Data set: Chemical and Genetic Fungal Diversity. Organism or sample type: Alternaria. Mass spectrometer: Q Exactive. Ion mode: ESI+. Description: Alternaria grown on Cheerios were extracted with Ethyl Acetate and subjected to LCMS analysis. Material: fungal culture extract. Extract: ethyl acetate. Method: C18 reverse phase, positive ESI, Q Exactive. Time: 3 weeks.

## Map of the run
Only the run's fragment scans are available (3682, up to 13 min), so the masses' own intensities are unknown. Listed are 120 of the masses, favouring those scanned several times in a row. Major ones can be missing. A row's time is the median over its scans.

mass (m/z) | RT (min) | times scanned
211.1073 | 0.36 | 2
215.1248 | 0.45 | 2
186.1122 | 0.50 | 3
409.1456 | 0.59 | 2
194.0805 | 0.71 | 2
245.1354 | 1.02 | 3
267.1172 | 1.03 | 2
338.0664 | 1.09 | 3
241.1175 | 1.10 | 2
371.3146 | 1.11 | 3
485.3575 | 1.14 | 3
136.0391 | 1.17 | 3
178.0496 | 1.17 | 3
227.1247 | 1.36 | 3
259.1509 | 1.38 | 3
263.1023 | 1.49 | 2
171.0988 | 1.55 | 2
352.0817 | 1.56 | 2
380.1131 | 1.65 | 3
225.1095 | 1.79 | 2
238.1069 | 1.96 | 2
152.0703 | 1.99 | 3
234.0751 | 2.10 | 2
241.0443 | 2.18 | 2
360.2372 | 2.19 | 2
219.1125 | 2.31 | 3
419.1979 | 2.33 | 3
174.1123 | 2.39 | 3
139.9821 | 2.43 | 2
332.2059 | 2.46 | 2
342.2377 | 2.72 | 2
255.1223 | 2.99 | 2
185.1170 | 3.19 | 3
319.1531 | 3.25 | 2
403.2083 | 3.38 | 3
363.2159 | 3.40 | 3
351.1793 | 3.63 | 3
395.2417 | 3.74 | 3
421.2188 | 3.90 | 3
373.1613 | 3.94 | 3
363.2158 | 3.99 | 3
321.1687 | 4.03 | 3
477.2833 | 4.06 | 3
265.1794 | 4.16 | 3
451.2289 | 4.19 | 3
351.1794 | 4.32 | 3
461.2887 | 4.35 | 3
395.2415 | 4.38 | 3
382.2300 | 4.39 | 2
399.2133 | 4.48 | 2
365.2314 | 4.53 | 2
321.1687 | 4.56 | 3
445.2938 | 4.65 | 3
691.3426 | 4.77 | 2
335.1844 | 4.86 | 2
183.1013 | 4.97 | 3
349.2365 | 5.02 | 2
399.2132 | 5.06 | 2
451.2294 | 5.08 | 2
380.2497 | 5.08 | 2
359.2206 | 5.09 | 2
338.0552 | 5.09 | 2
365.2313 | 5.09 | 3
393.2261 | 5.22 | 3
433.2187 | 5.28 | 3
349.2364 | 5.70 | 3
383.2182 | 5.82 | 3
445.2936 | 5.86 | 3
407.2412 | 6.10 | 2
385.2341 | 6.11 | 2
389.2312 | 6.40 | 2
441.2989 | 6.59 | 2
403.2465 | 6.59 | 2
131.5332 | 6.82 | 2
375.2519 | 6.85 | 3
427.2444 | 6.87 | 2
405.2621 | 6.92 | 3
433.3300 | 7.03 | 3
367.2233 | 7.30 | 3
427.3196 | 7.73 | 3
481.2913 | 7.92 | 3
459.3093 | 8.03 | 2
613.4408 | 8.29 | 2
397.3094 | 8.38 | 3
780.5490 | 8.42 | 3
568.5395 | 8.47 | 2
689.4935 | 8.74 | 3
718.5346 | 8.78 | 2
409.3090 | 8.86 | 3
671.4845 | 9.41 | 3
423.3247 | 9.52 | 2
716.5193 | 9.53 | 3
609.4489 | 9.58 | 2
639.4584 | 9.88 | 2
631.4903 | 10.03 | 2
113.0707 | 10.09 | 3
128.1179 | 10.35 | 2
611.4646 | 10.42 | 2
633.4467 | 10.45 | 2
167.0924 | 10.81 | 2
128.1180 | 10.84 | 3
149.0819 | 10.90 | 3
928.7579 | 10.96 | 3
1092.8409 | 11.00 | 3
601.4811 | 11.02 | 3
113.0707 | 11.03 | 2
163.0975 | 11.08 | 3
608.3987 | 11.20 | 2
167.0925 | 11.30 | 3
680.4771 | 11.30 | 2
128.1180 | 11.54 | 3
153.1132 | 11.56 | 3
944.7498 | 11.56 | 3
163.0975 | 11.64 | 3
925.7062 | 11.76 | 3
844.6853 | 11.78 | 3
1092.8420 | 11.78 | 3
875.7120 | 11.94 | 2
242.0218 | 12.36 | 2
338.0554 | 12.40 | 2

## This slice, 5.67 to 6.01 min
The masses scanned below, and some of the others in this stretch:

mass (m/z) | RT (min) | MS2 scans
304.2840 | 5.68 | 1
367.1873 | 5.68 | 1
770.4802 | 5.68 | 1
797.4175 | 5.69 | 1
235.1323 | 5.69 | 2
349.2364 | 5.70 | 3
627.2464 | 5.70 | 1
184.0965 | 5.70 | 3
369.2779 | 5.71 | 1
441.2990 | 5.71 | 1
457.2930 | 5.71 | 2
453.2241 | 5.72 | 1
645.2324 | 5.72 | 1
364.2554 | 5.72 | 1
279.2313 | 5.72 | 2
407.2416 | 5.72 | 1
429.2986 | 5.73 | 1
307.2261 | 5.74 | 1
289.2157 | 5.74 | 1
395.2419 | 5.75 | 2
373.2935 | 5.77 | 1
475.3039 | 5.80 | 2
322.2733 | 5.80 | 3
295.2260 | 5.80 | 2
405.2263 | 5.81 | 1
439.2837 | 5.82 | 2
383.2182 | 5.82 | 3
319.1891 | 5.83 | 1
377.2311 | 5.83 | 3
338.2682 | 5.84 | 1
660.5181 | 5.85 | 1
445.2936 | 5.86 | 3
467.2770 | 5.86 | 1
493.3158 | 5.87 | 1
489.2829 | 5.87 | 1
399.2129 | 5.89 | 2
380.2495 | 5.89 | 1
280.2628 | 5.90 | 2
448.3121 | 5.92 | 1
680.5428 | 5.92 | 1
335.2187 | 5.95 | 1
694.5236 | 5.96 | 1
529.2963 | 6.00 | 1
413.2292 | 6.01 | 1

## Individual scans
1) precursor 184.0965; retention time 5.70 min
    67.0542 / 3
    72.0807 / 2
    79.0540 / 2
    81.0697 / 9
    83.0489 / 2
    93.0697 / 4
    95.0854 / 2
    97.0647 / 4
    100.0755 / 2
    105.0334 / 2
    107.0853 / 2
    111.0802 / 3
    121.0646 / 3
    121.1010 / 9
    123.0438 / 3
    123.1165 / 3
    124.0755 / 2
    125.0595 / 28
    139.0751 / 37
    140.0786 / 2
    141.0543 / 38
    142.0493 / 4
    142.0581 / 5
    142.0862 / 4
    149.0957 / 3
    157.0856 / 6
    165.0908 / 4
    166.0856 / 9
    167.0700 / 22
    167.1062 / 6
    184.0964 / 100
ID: C9H14NO3+; most likely C9H13NO3 as [M+H]+. No structure assigned.
Possible structures for C9H13NO3 [M+H]+ (probability): 3-Aipta, CC(=O)C1=C(O)C(C(C)C)NC1=O, p=0.20; something else, p=0.80
Assigned peaks: 67.0542: C5H7+; 72.0807: C4H10N+; 79.0540: C6H7+; 81.0697: C6H9+; 83.0489: C5H7O+; 93.0697: C7H9+ (C2H5NO3 lost); 95.0854: C7H11+ (C2H3NO3 lost); 97.0647: C6H9O+ (C3H5NO2 lost); 100.0755: C5H10NO+ (C4H4O2 lost); 105.0334: C7H5O+; 107.0853: C8H11+ (CH3NO3 lost); 111.0802: C7H11O+ (C2H3NO2 lost); 121.0646: C8H9O+ (CH5NO2 lost); 123.0438: C7H7O2+ (C2H7NO lost); 124.0755: C7H10NO+ (C2H4O2 lost); 125.0595: C7H9O2+ (C2H5NO lost); 139.0751: C8H11O2+ (CH3NO lost); 141.0543: C7H9O3+ (C2H5N lost); 142.0493: C6H8NO3+ (C3H6 lost); 142.0862: C7H12NO2+ (C2H2O lost); 157.0856: C8H13O3+ (HCN lost); 166.0856: C9H12NO2+ (H2O lost); 167.0700: C9H11O3+ (NH3 lost); 184.0964: precursor

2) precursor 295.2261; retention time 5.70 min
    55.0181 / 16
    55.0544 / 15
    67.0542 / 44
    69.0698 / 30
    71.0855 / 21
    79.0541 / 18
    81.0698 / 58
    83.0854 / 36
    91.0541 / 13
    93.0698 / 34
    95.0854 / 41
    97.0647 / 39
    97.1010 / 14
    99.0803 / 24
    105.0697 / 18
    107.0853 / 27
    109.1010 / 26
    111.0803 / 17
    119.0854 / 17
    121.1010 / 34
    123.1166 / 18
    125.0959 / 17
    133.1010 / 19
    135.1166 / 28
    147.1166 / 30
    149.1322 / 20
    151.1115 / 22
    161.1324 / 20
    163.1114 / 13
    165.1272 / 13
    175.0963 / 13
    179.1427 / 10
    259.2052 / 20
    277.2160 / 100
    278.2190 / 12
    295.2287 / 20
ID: Ion formula C18H31O3+; adduct and structure open.
Assigned peaks: 55.0181: C3H3O+; 55.0544: C4H7+; 67.0542: C5H7+; 69.0698: C5H9+; 71.0855: C5H11+; 79.0541: C6H7+; 81.0698: C6H9+; 83.0854: C6H11+; 91.0541: C7H7+; 93.0698: C7H9+; 95.0854: C7H11+; 97.0647: C6H9O+; 97.1010: C7H13+; 99.0803: C6H11O+; 105.0697: C8H9+; 107.0853: C8H11+; 109.1010: C8H13+; 111.0803: C7H11O+; 119.0854: C9H11+; 123.1166: C9H15+; 125.0959: C8H13O+; 135.1166: C10H15+; 149.1322: C11H17+; 151.1115: C10H15O+; 161.1324: C12H17+; 163.1114: C11H15O+; 165.1272: C11H17O+; 179.1427: C12H19O+; 259.2052: C18H27O+ (2 H2O lost); 277.2160: C18H29O2+ (H2O lost); 295.2287: precursor

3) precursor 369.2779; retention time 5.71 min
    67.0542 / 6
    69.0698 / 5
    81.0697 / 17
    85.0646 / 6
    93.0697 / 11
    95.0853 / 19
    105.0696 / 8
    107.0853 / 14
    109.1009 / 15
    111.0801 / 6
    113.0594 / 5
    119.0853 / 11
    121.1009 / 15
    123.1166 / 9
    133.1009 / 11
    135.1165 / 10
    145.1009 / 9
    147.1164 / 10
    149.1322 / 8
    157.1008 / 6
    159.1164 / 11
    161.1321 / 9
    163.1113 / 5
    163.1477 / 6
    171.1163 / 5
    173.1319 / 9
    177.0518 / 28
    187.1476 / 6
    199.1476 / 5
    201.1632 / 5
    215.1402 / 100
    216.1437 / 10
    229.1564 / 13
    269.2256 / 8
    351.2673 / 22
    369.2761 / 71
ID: Ion formula C25H37O2+; adduct and structure open.
Assigned peaks: 67.0542: C5H7+; 69.0698: C5H9+; 81.0697: C6H9+; 85.0646: C5H9O+; 93.0697: C7H9+; 95.0853: C7H11+; 105.0696: C8H9+; 107.0853: C8H11+; 109.1009: C8H13+; 111.0801: C7H11O+; 113.0594: C6H9O2+; 119.0853: C9H11+; 123.1166: C9H15+; 135.1165: C10H15+; 145.1009: C11H13+; 149.1322: C11H17+; 157.1008: C12H13+; 159.1164: C12H15+; 161.1321: C12H17+; 163.1113: C11H15O+; 163.1477: C12H19+; 171.1163: C13H15+; 173.1319: C13H17+; 187.1476: C14H19+; 199.1476: C15H19+; 201.1632: C15H21+; 269.2256: C20H29+; 351.2673: C25H35O+ (H2O lost); 369.2761: precursor

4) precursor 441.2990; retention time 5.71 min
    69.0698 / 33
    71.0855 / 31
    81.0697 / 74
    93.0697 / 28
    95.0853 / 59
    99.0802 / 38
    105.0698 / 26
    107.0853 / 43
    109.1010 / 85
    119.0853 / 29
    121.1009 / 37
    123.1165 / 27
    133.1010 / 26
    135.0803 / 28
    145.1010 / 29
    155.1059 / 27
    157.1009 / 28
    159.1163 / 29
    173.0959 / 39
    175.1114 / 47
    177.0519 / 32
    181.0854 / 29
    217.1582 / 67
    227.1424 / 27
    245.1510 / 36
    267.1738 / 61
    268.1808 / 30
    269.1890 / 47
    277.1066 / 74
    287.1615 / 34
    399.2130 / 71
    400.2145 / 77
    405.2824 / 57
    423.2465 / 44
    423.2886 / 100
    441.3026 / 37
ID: Best ion formula, uncertain: C28H41O4+.
Assigned peaks: 69.0698: C5H9+; 71.0855: C5H11+; 81.0697: C6H9+; 93.0697: C7H9+; 95.0853: C7H11+; 99.0802: C6H11O+; 105.0698: C8H9+; 107.0853: C8H11+; 109.1010: C8H13+; 119.0853: C9H11+; 123.1165: C9H15+; 135.0803: C9H11O+; 145.1010: C11H13+; 155.1059: C9H15O2+; 157.1009: C12H13+; 159.1163: C12H15+; 173.0959: C12H13O+; 175.1114: C12H15O+; 181.0854: C10H13O3+; 217.1582: C15H21O+; 227.1424: C16H19O+; 267.1738: C19H23O+; 268.1808: C19H24O+•; 269.1890: C19H25O+; 423.2886: C28H39O3+ (H2O lost); 441.3026: precursor

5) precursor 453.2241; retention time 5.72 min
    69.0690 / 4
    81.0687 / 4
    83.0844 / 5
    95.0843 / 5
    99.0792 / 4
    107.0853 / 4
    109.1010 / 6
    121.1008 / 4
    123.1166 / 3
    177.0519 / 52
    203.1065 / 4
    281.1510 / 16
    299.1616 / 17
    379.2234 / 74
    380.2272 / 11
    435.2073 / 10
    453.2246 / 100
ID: C25H34NaO6+; most likely C25H34O6 as [M+Na]+. No structure assigned.
Assigned peaks: 69.0690: C5H9+; 107.0853: C8H11+; 109.1010: C8H13+; 123.1166: C9H15+; 177.0519: C8H10NaO3+; 203.1065: C13H15O2+; 281.1510: C17H22NaO2+; 299.1616: C17H24NaO3+; 379.2234: C23H32NaO3+ (C2H2O3 lost); 453.2246: precursor

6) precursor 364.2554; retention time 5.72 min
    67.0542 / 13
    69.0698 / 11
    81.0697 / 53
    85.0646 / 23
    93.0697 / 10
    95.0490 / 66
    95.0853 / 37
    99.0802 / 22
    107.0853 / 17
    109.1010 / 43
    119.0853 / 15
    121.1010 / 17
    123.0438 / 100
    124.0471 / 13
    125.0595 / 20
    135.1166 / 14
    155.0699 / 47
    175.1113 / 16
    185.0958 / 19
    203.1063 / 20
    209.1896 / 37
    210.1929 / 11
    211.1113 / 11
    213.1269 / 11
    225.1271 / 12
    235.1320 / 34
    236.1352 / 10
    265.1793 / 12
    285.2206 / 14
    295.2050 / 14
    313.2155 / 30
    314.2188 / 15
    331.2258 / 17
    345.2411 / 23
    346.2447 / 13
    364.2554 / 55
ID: Best ion formula, uncertain: C22H35O4+. The selected precursor is its M+1 isotope peak.

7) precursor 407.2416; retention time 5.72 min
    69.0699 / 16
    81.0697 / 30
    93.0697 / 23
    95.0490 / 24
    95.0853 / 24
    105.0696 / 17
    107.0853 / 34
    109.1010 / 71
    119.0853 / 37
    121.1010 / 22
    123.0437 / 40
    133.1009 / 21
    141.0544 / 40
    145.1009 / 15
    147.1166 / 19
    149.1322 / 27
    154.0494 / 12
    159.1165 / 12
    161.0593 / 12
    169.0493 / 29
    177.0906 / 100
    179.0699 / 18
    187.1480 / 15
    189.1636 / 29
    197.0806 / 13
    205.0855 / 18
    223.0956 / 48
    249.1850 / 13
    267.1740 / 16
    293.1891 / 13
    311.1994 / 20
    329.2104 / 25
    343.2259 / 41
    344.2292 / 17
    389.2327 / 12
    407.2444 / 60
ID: C23H35O6+; most likely C23H34O6 as [M+H]+. No structure assigned.
Assigned peaks: 69.0699: C5H9+; 81.0697: C6H9+; 93.0697: C7H9+; 95.0490: C6H7O+; 95.0853: C7H11+; 105.0696: C8H9+; 107.0853: C8H11+; 109.1010: C8H13+; 119.0853: C9H11+; 123.0437: C7H7O2+; 141.0544: C7H9O3+; 145.1009: C11H13+; 149.1322: C11H17+; 159.1165: C12H15+; 161.0593: C10H9O2+; 169.0493: C8H9O4+; 177.0906: C11H13O2+; 179.0699: C10H11O3+; 187.1480: C14H19+; 189.1636: C14H21+; 197.0806: C10H13O4+; 205.0855: C12H13O3+; 223.0956: C12H15O4+; 249.1850: C16H25O2+; 293.1891: C21H25O+; 311.1994: C21H27O2+; 329.2104: C21H29O3+ (C2H6O3 lost); 343.2259: C22H31O3+ (CH2O2 + H2O lost); 389.2327: C23H33O5+ (H2O lost); 407.2444: precursor

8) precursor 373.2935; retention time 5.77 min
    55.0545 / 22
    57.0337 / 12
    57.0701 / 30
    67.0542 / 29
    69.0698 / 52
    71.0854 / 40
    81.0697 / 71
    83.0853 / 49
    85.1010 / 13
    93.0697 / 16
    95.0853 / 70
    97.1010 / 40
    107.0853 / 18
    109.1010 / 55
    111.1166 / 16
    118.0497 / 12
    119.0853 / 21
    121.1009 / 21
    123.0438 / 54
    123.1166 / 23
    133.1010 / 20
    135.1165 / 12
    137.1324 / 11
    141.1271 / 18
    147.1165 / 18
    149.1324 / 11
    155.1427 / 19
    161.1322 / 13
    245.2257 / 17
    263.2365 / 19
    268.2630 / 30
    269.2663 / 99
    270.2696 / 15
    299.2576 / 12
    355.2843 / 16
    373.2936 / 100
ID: Ion formula C21H41O5+; adduct and structure open.
Assigned peaks: 55.0545: C4H7+; 57.0337: C3H5O+; 57.0701: C4H9+; 67.0542: C5H7+; 69.0698: C5H9+; 71.0854: C5H11+; 81.0697: C6H9+; 83.0853: C6H11+; 85.1010: C6H13+; 93.0697: C7H9+; 95.0853: C7H11+; 97.1010: C7H13+; 107.0853: C8H11+; 109.1010: C8H13+; 111.1166: C8H15+; 119.0853: C9H11+; 123.0438: C7H7O2+; 123.1166: C9H15+; 135.1165: C10H15+; 137.1324: C10H17+; 141.1271: C9H17O+; 149.1324: C11H17+; 155.1427: C10H19O+; 161.1322: C12H17+; 245.2257: C18H29+; 263.2365: C18H31O+; 299.2576: C18H35O3+ (C3H6O2 lost); 355.2843: C21H39O4+ (H2O lost); 373.2936: precursor

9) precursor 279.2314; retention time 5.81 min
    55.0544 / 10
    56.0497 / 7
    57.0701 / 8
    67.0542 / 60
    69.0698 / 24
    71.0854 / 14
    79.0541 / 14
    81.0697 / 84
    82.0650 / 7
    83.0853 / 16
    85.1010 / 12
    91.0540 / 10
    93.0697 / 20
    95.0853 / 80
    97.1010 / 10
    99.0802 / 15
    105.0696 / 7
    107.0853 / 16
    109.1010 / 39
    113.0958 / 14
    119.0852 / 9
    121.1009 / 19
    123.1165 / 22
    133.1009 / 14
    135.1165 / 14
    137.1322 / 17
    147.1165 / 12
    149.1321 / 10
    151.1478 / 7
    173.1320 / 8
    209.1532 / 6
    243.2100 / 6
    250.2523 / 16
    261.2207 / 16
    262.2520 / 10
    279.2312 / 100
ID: Ion formula C18H31O2+; adduct and structure open. Likely class: Fatty Acyls.
Assigned peaks: 55.0544: C4H7+; 57.0701: C4H9+; 67.0542: C5H7+; 69.0698: C5H9+; 71.0854: C5H11+; 79.0541: C6H7+; 81.0697: C6H9+; 83.0853: C6H11+; 85.1010: C6H13+; 91.0540: C7H7+; 93.0697: C7H9+; 95.0853: C7H11+; 97.1010: C7H13+; 99.0802: C6H11O+; 105.0696: C8H9+; 107.0853: C8H11+; 109.1010: C8H13+; 113.0958: C7H13O+; 119.0852: C9H11+; 123.1165: C9H15+; 135.1165: C10H15+; 137.1322: C10H17+; 149.1321: C11H17+; 151.1478: C11H19+; 209.1532: C13H21O2+ (C5H10 lost); 243.2100: C18H27+ (2 H2O lost); 261.2207: C18H29O+ (H2O lost); 279.2312: precursor

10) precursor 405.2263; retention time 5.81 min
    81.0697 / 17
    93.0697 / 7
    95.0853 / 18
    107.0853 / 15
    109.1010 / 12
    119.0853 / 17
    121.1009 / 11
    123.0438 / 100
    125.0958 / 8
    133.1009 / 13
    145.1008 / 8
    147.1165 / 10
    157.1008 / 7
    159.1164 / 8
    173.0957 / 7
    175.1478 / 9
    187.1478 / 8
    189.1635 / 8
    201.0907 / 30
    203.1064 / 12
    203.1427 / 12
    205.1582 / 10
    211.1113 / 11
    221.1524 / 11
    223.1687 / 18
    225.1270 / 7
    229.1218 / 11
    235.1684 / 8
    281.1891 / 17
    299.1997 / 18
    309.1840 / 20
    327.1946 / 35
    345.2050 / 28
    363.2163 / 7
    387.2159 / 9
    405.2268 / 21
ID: Ion formula C23H33O6+; adduct and structure open. Likely class: Prenol lipids.
Assigned peaks: 81.0697: C6H9+; 93.0697: C7H9+; 95.0853: C7H11+; 107.0853: C8H11+; 109.1010: C8H13+; 119.0853: C9H11+; 123.0438: C7H7O2+; 125.0958: C8H13O+; 145.1008: C11H13+; 157.1008: C12H13+; 159.1164: C12H15+; 173.0957: C12H13O+; 175.1478: C13H19+; 187.1478: C14H19+; 189.1635: C14H21+; 201.0907: C13H13O2+; 203.1064: C13H15O2+; 203.1427: C14H19O+; 205.1582: C14H21O+; 211.1113: C15H15O+; 221.1524: C14H21O2+; 223.1687: C14H23O2+; 225.1270: C16H17O+; 229.1218: C15H17O2+; 235.1684: C15H23O2+; 281.1891: C20H25O+; 299.1997: C20H27O2+; 309.1840: C21H25O2+; 327.1946: C21H27O3+ (C2H6O3 lost); 345.2050: C21H29O4+ (C2H4O2 lost); 363.2163: C21H31O5+ (C2H2O lost); 387.2159: C23H31O5+ (H2O lost); 405.2268: precursor

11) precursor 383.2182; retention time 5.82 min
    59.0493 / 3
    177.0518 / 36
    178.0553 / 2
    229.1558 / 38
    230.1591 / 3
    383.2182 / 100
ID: C22H32NaO4+; most likely C22H32O4 as [M+Na]+. No structure assigned. Likely class: Prenol lipids.
Assigned peaks: 59.0493: C3H7O+; 177.0518: C8H10NaO3+; 229.1558: C14H22NaO+; 383.2182: precursor

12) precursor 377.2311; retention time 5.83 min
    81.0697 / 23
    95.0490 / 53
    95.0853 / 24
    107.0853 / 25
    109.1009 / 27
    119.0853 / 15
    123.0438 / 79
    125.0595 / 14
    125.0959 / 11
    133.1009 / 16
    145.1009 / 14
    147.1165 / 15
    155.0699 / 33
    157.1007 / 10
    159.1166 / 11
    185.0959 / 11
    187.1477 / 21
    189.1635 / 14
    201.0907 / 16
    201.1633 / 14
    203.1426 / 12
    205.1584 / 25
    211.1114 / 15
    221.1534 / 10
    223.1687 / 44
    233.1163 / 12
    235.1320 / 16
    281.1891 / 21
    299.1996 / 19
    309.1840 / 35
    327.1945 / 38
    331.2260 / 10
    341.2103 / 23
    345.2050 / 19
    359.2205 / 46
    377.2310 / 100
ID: Ion formula C22H33O5+; adduct and structure open. Likely class: Prenol lipids.
Assigned peaks: 81.0697: C6H9+; 95.0490: C6H7O+; 95.0853: C7H11+; 107.0853: C8H11+; 109.1009: C8H13+; 119.0853: C9H11+; 123.0438: C7H7O2+; 125.0595: C7H9O2+; 125.0959: C8H13O+; 145.1009: C11H13+; 155.0699: C8H11O3+; 157.1007: C12H13+; 159.1166: C12H15+; 185.0959: C13H13O+; 187.1477: C14H19+; 189.1635: C14H21+; 201.0907: C13H13O2+; 201.1633: C15H21+; 203.1426: C14H19O+; 205.1584: C14H21O+; 221.1534: C14H21O2+; 223.1687: C14H23O2+; 233.1163: C14H17O3+; 235.1320: C14H19O3+; 281.1891: C20H25O+; 299.1996: C20H27O2+ (C2H6O3 lost); 309.1840: C21H25O2+; 327.1945: C21H27O3+; 331.2260: C21H31O3+ (CH2O2 lost); 341.2103: C22H29O3+ (2 H2O lost); 345.2050: C21H29O4+ (CH4O lost); 359.2205: C22H31O4+ (H2O lost); 377.2310: precursor

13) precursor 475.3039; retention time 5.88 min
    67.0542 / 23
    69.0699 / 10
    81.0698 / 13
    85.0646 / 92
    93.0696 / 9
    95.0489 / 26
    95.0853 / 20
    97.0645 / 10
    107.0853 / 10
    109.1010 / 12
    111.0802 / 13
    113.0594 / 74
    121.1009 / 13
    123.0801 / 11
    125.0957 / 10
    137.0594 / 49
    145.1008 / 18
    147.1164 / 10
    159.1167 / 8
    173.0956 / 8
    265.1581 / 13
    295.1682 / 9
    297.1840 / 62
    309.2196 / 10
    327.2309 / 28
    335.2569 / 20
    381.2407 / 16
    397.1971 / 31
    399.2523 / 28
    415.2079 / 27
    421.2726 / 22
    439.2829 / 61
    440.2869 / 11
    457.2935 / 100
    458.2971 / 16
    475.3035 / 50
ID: Ion formula C28H43O6+; adduct and structure open.
Assigned peaks: 67.0542: C5H7+; 69.0699: C5H9+; 81.0698: C6H9+; 85.0646: C5H9O+; 93.0696: C7H9+; 95.0489: C6H7O+; 95.0853: C7H11+; 97.0645: C6H9O+; 107.0853: C8H11+; 109.1010: C8H13+; 111.0802: C7H11O+; 113.0594: C6H9O2+; 123.0801: C8H11O+; 125.0957: C8H13O+; 137.0594: C8H9O2+; 145.1008: C11H13+; 159.1167: C12H15+; 173.0956: C12H13O+; 297.1840: C20H25O2+; 327.2309: C22H31O2+; 335.2569: C21H35O3+; 381.2407: C25H33O3+; 399.2523: C25H35O4+ (C3H8O2 lost); 421.2726: C28H37O3+ (3 H2O lost); 439.2829: C28H39O4+ (2 H2O lost); 457.2935: C28H41O5+ (H2O lost); 475.3035: precursor

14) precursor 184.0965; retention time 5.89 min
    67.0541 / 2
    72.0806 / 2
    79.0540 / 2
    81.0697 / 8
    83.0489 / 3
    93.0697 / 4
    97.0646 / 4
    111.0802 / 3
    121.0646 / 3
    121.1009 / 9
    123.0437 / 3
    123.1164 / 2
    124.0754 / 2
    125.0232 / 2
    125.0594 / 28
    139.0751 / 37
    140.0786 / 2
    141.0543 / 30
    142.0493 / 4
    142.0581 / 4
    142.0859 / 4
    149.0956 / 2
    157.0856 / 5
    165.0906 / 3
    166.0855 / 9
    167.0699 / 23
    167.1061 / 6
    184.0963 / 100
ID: C9H14NO3+; most likely C9H13NO3 as [M+H]+. No structure assigned.
Possible structures for C9H13NO3 [M+H]+ (probability): 3-Aipta, CC(=O)C1=C(O)C(C(C)C)NC1=O, p=0.20; something else, p=0.80
Assigned peaks: 67.0541: C5H7+; 72.0806: C4H10N+; 79.0540: C6H7+; 81.0697: C6H9+; 83.0489: C5H7O+; 93.0697: C7H9+ (C2H5NO3 lost); 97.0646: C6H9O+ (C3H5NO2 lost); 111.0802: C7H11O+ (C2H3NO2 lost); 121.0646: C8H9O+ (CH5NO2 lost); 123.0437: C7H7O2+ (C2H7NO lost); 124.0754: C7H10NO+ (C2H4O2 lost); 125.0232: C6H5O3+ (C3H9N lost); 125.0594: C7H9O2+ (C2H5NO lost); 139.0751: C8H11O2+ (CH3NO lost); 141.0543: C7H9O3+ (C2H5N lost); 142.0493: C6H8NO3+ (C3H6 lost); 142.0859: C7H12NO2+ (C2H2O lost); 157.0856: C8H13O3+ (HCN lost); 166.0855: C9H12NO2+ (H2O lost); 167.0699: C9H11O3+ (NH3 lost); 184.0963: precursor

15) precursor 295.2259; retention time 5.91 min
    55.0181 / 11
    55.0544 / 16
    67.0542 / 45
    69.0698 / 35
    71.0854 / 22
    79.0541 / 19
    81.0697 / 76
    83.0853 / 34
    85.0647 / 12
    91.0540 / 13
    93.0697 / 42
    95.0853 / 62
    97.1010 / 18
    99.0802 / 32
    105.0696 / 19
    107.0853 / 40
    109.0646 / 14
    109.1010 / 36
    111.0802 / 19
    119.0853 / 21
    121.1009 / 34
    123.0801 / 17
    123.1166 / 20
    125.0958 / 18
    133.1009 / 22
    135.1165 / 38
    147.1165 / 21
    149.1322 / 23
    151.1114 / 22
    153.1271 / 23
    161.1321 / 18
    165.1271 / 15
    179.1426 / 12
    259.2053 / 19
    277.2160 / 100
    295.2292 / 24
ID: Ion formula C18H31O3+; adduct and structure open.
Assigned peaks: 55.0181: C3H3O+; 55.0544: C4H7+; 67.0542: C5H7+; 69.0698: C5H9+; 71.0854: C5H11+; 79.0541: C6H7+; 81.0697: C6H9+; 83.0853: C6H11+; 85.0647: C5H9O+; 91.0540: C7H7+; 93.0697: C7H9+; 95.0853: C7H11+; 97.1010: C7H13+; 99.0802: C6H11O+; 105.0696: C8H9+; 107.0853: C8H11+; 109.0646: C7H9O+; 109.1010: C8H13+; 111.0802: C7H11O+; 119.0853: C9H11+; 123.0801: C8H11O+; 123.1166: C9H15+; 125.0958: C8H13O+; 135.1165: C10H15+; 149.1322: C11H17+; 151.1114: C10H15O+; 153.1271: C10H17O+; 161.1321: C12H17+; 165.1271: C11H17O+; 179.1426: C12H19O+; 259.2053: C18H27O+ (2 H2O lost); 277.2160: C18H29O2+ (H2O lost); 295.2292: precursor

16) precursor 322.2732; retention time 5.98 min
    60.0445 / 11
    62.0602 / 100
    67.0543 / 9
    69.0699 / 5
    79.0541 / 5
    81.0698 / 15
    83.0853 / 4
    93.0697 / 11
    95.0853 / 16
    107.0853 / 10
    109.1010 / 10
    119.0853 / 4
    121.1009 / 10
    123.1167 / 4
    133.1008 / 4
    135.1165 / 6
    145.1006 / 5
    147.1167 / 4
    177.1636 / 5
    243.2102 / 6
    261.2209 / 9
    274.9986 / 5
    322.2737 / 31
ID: Tentatively the lipid NAE 18:3 (C20H35NO2, [M+H]+).
Assigned peaks: 60.0445: C2H6NO+; 62.0602: C2H8NO+; 67.0543: C5H7+; 69.0699: C5H9+; 79.0541: C6H7+; 81.0698: C6H9+; 83.0853: C6H11+; 93.0697: C7H9+; 95.0853: C7H11+; 107.0853: C8H11+; 109.1010: C8H13+; 119.0853: C9H11+; 123.1167: C9H15+; 135.1165: C10H15+; 145.1006: C11H13+; 177.1636: C13H21+; 243.2102: C18H27+; 261.2209: C18H29O+ (C2H7NO lost); 322.2737: precursor

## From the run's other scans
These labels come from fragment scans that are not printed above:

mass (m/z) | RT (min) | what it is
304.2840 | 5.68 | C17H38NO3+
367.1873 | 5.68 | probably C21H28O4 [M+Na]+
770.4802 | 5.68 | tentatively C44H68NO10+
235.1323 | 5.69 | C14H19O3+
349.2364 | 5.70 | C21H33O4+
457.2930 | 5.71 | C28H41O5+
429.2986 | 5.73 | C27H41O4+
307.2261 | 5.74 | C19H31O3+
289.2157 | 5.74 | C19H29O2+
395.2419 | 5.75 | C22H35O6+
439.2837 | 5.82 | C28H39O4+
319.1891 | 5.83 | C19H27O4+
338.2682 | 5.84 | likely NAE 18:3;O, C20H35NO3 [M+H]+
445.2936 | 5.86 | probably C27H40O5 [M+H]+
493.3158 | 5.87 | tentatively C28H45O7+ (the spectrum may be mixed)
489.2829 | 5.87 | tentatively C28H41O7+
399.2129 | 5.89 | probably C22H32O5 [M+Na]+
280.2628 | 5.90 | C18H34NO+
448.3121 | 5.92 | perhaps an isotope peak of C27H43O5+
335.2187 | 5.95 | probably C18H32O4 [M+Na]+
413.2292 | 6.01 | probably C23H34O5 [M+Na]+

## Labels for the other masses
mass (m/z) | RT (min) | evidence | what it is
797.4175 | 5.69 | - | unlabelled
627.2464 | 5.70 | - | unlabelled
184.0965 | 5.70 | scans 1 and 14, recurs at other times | probably C9H13NO3 [M+H]+ (perhaps background, or a peak's tail)
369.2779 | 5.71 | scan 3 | C25H37O2+
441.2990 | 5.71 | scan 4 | tentatively C28H41O4+
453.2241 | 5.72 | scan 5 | probably C25H34O6 [M+Na]+
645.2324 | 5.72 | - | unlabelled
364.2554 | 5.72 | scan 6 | perhaps an isotope peak of C22H35O4+
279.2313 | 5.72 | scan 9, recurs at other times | C18H31O2+ (perhaps background, or a peak's tail)
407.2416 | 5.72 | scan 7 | probably C23H34O6 [M+H]+
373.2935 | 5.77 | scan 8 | C21H41O5+
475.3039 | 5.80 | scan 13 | C28H43O6+
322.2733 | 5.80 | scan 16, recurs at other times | tentatively NAE 18:3, C20H35NO2 [M+H]+ (perhaps background, or a peak's tail)
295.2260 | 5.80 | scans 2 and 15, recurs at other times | C18H31O3+ (perhaps background, or a peak's tail)
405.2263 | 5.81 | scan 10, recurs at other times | C23H33O6+ (perhaps background, or a peak's tail)
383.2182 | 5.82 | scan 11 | probably C22H32O4 [M+Na]+
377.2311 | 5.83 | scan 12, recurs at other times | C22H33O5+ (perhaps background, or a peak's tail)
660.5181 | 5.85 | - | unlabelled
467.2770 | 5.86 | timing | probably [M+Na]+ of the molecule that gives 445.2936 (C27H40O5)
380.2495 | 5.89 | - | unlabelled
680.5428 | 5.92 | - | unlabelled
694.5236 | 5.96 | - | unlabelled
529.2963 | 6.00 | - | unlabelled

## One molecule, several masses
- At 5.86 min, 2 masses probably come from one molecule, C27H40O5: 445.2936 [M+H]+ and 467.2770 [M+Na]+.